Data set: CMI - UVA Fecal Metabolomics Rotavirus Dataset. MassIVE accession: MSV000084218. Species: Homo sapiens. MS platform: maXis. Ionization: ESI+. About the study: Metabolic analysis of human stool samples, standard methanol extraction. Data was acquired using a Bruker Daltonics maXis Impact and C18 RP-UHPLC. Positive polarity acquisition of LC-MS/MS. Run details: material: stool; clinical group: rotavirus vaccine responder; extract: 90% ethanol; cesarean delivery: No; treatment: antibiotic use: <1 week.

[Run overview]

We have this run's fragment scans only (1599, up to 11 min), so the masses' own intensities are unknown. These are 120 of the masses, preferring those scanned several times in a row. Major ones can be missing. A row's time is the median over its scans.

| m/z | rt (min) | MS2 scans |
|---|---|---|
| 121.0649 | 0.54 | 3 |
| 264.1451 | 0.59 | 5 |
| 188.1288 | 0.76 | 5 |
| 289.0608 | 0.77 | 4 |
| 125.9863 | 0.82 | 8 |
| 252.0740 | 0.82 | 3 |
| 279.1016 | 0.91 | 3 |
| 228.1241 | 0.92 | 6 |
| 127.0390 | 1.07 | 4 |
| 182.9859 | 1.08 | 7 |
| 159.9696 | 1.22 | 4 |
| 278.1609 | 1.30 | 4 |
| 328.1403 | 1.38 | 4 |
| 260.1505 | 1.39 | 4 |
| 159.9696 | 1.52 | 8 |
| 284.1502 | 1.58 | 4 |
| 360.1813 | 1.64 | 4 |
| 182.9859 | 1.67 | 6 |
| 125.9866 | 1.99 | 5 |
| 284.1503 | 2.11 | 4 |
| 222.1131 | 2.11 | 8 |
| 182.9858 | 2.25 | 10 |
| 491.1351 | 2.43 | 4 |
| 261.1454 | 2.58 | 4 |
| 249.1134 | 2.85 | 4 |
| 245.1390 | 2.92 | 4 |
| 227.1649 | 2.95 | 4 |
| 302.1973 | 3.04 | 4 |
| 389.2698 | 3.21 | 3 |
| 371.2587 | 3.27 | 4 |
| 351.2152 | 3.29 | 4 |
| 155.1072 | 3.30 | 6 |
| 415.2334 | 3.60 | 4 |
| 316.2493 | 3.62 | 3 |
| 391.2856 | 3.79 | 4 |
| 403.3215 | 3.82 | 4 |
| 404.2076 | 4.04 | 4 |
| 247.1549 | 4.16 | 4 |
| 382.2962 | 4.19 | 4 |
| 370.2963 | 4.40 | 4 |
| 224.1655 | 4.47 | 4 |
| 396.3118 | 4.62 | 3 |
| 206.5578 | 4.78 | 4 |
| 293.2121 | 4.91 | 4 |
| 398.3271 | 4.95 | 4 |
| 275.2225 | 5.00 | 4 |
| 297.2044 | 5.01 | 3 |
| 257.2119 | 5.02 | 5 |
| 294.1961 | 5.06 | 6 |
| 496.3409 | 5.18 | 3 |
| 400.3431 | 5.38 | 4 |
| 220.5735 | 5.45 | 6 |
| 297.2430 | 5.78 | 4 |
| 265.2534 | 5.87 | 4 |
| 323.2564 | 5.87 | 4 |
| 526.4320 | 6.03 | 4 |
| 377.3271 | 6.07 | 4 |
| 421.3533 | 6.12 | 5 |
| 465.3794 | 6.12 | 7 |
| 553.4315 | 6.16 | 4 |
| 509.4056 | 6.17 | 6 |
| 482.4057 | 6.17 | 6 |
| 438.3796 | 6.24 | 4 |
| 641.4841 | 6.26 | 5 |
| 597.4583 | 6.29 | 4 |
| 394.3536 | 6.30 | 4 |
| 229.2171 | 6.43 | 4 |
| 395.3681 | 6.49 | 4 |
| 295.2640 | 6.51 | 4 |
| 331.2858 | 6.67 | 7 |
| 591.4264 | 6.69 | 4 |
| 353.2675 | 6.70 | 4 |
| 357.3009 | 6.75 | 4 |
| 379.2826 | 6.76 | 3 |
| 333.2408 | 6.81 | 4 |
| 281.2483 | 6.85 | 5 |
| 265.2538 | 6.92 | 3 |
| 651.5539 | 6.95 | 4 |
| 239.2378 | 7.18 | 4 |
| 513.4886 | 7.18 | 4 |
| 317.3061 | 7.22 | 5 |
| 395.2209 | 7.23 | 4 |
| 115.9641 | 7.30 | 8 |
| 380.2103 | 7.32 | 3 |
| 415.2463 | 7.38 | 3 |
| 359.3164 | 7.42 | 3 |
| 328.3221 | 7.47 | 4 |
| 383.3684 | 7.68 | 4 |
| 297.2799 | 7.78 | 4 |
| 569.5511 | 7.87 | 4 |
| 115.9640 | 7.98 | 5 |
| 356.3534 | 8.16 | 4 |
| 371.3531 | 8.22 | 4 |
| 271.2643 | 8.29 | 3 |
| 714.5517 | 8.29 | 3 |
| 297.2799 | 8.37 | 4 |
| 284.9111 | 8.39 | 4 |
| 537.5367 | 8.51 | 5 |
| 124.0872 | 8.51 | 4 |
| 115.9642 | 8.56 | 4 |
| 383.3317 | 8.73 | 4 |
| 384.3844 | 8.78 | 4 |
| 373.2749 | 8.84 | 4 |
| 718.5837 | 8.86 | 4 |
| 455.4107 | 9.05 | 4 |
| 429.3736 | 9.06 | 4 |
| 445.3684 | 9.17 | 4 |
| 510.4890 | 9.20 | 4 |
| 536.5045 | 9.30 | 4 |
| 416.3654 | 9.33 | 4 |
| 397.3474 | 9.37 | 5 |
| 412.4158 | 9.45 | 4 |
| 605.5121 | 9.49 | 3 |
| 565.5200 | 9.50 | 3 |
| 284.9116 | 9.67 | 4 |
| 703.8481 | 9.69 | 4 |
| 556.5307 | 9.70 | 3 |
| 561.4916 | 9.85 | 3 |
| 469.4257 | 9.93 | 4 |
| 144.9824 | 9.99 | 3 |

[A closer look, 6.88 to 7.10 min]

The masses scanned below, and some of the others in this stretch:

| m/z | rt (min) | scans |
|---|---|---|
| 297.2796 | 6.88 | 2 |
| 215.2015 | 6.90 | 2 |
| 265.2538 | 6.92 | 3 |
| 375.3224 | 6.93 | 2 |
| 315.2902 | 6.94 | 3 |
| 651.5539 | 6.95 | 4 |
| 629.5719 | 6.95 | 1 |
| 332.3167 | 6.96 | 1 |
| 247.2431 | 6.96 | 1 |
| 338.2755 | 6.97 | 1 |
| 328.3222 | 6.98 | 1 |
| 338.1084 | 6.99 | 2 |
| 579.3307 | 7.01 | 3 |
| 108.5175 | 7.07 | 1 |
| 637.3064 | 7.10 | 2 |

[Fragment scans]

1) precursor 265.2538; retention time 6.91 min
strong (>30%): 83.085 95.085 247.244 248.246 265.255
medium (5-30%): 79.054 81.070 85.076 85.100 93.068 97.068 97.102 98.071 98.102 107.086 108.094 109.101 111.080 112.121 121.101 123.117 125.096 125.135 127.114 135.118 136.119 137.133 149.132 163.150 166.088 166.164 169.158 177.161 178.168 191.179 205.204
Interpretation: Mass differences fit H2O to 247.244. By mass alone: 137.133 C10H17+, 135.118 C10H15+, 123.117 C9H15+, 121.101 C9H13+, 111.080 C7H11O+, 109.101 C8H13+, 107.086 C8H11+, 85.100 C6H13+, 83.085 C6H11+, 81.070 C6H9+, 79.054 C6H7+. Formula: undetermined. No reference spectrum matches.

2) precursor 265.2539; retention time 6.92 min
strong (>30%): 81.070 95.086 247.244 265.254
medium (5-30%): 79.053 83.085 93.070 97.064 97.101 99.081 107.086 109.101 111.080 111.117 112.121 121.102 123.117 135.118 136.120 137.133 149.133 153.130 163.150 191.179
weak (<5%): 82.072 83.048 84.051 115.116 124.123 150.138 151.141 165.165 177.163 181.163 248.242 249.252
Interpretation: Ion formula C18H33O+; adduct and structure open. Estimated probability 1.00.
Assigned peaks: 265.254: C18H33O+ (precursor); 191.179: C14H23+; 177.163: C13H21+; 149.133: C11H17+; 137.133: C10H17+; 135.118: C10H15+; 123.117: C9H15+; 121.102: C9H13+; 111.117: C8H15+; 111.080: C7H11O+; 109.101: C8H13+; 107.086: C8H11+; 99.081: C6H11O+; 97.101: C7H13+; 97.064: C6H9O+; 95.086: C7H11+; 93.070: C7H9+; 81.070: C6H9+; 79.053: C6H7+

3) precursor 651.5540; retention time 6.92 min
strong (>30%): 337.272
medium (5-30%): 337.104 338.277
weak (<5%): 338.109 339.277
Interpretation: Ion formula C38H76NaO6+; adduct and structure open. Estimated probability 0.95.
Assigned peaks: 337.272: C19H38NaO3+

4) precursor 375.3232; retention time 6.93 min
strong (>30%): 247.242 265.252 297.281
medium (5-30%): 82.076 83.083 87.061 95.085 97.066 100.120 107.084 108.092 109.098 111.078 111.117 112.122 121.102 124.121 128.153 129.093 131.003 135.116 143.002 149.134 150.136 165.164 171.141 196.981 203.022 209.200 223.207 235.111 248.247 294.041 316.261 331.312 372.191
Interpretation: By mass alone: 165.164 C12H21+, 111.117 C8H15+, 95.085 C7H11+. Formula: undetermined. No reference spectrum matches.

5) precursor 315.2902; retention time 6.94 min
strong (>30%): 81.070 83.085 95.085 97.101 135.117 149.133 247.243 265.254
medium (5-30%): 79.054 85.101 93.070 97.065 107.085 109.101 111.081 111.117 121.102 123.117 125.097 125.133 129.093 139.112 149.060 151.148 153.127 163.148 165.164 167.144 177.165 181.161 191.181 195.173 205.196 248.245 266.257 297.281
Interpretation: Likely formula C19H38O3 ([M+H]+, ion C19H39O3+). Estimated probability 0.96.
Assigned peaks: 265.254: C18H33O+; 247.243: C18H31+; 167.144: C11H19O+; 165.164: C12H21+; 163.148: C12H19+; 151.148: C11H19+; 149.133: C11H17+; 139.112: C9H15O+; 135.117: C10H15+; 125.133: C9H17+; 125.097: C8H13O+; 123.117: C9H15+; 121.102: C9H13+; 111.117: C8H15+; 111.081: C7H11O+; 109.101: C8H13+; 107.085: C8H11+; 97.101: C7H13+; 97.065: C6H9O+; 95.085: C7H11+; 93.070: C7H9+; 85.101: C6H13+; 83.085: C6H11+; 81.070: C6H9+; 79.054: C6H7+

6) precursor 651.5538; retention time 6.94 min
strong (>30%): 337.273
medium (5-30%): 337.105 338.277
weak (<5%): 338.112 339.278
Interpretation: Comes out with scan 5, and the two masses fit one molecule, C19H38O3, as [M+H]+ there and [2M+Na]+ here. The ion is then C38H76NaO6+.

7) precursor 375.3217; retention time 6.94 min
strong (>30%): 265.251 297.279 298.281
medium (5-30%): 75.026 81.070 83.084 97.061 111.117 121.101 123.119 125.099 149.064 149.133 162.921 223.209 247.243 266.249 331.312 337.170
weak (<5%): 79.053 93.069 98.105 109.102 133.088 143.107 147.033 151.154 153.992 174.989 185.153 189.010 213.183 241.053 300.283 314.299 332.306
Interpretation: By mass alone: 149.133 C11H17+, 121.101 C9H13+, 111.117 C8H15+, 81.070 C6H9+. Formula: undetermined. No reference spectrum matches.

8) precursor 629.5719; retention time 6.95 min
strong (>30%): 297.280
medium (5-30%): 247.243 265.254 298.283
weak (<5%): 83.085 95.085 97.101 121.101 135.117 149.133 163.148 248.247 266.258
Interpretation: Comes out with scan 5, and the two masses fit one molecule, C19H38O3, as [M+H]+ there and [2M+H]+ here. The ion is then C38H77O6+.
Assigned peaks: 297.280: C19H37O2+; 265.254: C18H33O+; 247.243: C18H31+; 135.117: C10H15+; 121.101: C9H13+

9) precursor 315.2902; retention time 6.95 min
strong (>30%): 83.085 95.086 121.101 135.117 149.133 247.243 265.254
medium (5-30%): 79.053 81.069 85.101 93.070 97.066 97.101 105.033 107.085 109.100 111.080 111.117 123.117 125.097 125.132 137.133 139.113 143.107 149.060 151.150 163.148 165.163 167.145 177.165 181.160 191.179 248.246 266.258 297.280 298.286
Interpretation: Likely formula C19H38O3 ([M+H]+, ion C19H39O3+). Estimated probability 0.95.
Assigned peaks: 297.280: C19H37O2+; 265.254: C18H33O+; 247.243: C18H31+; 165.163: C12H21+; 163.148: C12H19+; 149.133: C11H17+; 143.107: C8H15O2+; 139.113: C9H15O+; 137.133: C10H17+; 135.117: C10H15+; 125.132: C9H17+; 125.097: C8H13O+; 123.117: C9H15+; 121.101: C9H13+; 111.117: C8H15+; 111.080: C7H11O+; 109.100: C8H13+; 107.085: C8H11+; 97.101: C7H13+; 97.066: C6H9O+; 95.086: C7H11+; 93.070: C7H9+; 85.101: C6H13+; 83.085: C6H11+; 81.069: C6H9+; 79.053: C6H7+

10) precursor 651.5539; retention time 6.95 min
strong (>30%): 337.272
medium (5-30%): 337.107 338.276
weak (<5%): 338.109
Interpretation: Comes out with scan 5, and together they fit one molecule, C19H38O3, as [M+H]+ there and [2M+Na]+ here. That would make the ion C38H76NaO6+.

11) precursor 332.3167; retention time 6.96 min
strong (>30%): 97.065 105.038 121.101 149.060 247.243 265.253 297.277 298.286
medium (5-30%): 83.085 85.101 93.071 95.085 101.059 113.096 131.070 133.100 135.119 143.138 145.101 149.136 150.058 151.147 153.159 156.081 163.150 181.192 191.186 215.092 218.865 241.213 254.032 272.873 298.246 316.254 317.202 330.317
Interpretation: Elutes with scan 5, and the two masses fit one molecule, C19H38O3, as [M+H]+ there and [M+NH4]+ here. So this ion is probably C19H42NO3+.

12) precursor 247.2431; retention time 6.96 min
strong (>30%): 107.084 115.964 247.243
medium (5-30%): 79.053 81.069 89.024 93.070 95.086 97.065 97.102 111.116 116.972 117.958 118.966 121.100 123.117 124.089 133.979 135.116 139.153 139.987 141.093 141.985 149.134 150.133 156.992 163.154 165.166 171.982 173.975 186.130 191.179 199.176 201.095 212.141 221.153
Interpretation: Ion formula probably C18H31+. Some main peaks are unassigned, so the spectrum may be mixed.

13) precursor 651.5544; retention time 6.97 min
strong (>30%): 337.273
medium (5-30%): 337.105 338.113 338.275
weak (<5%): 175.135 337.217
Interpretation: Elutes with scan 5, and together they fit one molecule, C19H38O3, as [M+H]+ there and [2M+Na]+ here. So this ion is probably C38H76NaO6+.

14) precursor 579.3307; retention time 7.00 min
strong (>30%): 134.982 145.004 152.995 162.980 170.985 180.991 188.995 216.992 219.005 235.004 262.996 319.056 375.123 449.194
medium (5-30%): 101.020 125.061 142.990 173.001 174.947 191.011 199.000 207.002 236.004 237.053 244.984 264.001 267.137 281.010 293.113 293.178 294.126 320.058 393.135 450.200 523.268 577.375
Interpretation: Ion formula probably C28H52O10P+. Estimated probability 0.67.
Assigned peaks: 523.268: C24H44O10P+; 450.200: C20H35O9P+•; 449.194: C20H34O9P+; 294.126: C19H18O3+•; 262.996: C8H8O8P+; 244.984: C8H6O7P+; 237.053: C8H14O6P+; 219.005: C7H8O6P+; 199.000: C4H8O7P+; 191.011: C6H8O5P+; 188.995: C6H6O5P+; 180.991: C4H6O6P+; 173.001: C6H6O4P+; 162.980: C4H4O5P+; 152.995: C3H6O5P+; 145.004: C5H6O3P+; 142.990: C5H4O3P+

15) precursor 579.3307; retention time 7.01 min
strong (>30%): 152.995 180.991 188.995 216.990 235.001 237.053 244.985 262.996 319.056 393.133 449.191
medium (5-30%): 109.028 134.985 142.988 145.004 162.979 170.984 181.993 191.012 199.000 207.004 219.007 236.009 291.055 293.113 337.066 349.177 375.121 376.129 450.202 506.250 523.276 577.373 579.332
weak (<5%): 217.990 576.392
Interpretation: Ion formula probably C28H52O10P+. Estimated probability 0.67.
Assigned peaks: 579.332: C28H52O10P+ (precursor); 393.133: C16H26O9P+; 349.177: C16H30O6P+; 262.996: C8H8O8P+; 244.985: C8H6O7P+; 237.053: C8H14O6P+; 235.001: C7H8O7P+; 216.990: C7H6O6P+; 199.000: C4H8O7P+; 188.995: C6H6O5P+; 170.984: C6H4O4P+; 162.979: C4H4O5P+; 152.995: C3H6O5P+; 134.985: C3H4O4P+

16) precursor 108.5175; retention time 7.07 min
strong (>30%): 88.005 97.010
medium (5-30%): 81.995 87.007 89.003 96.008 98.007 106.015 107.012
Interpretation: Formula: undetermined. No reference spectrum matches.

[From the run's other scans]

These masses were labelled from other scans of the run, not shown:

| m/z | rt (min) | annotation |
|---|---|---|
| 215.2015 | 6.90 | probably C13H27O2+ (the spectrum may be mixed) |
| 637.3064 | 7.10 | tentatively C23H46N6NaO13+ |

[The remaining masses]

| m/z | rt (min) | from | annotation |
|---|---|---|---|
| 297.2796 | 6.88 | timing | probably [M+H-H2O]+ of the molecule that gives 315.2902 (C19H38O3) |
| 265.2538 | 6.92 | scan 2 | C18H33O+ |
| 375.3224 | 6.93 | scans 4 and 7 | unlabelled |
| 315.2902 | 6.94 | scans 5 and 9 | probably C19H38O3 [M+H]+ |
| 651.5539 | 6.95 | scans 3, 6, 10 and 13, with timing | probably [2M+Na]+ of the molecule that gives 315.2902 (C19H38O3) |
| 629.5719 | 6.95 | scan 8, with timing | probably [2M+H]+ of the molecule that gives 315.2902 (C19H38O3) |
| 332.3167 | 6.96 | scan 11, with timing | probably [M+NH4]+ of the molecule that gives 315.2902 (C19H38O3) |
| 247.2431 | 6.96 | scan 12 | tentatively C18H31+ (the spectrum may be mixed) |
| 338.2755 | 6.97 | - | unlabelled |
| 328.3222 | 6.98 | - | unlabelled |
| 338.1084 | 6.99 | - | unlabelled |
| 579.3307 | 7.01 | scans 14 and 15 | tentatively C28H52O10P+ |
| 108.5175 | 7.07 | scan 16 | unlabelled |

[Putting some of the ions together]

- At 6.94 min, 5 masses probably come from one molecule, C19H38O3: 315.2902 [M+H]+, 332.3167 [M+NH4]+, 297.2796 [M+H-H2O]+, 629.5719 [2M+H]+ and 651.5539 [2M+Na]+.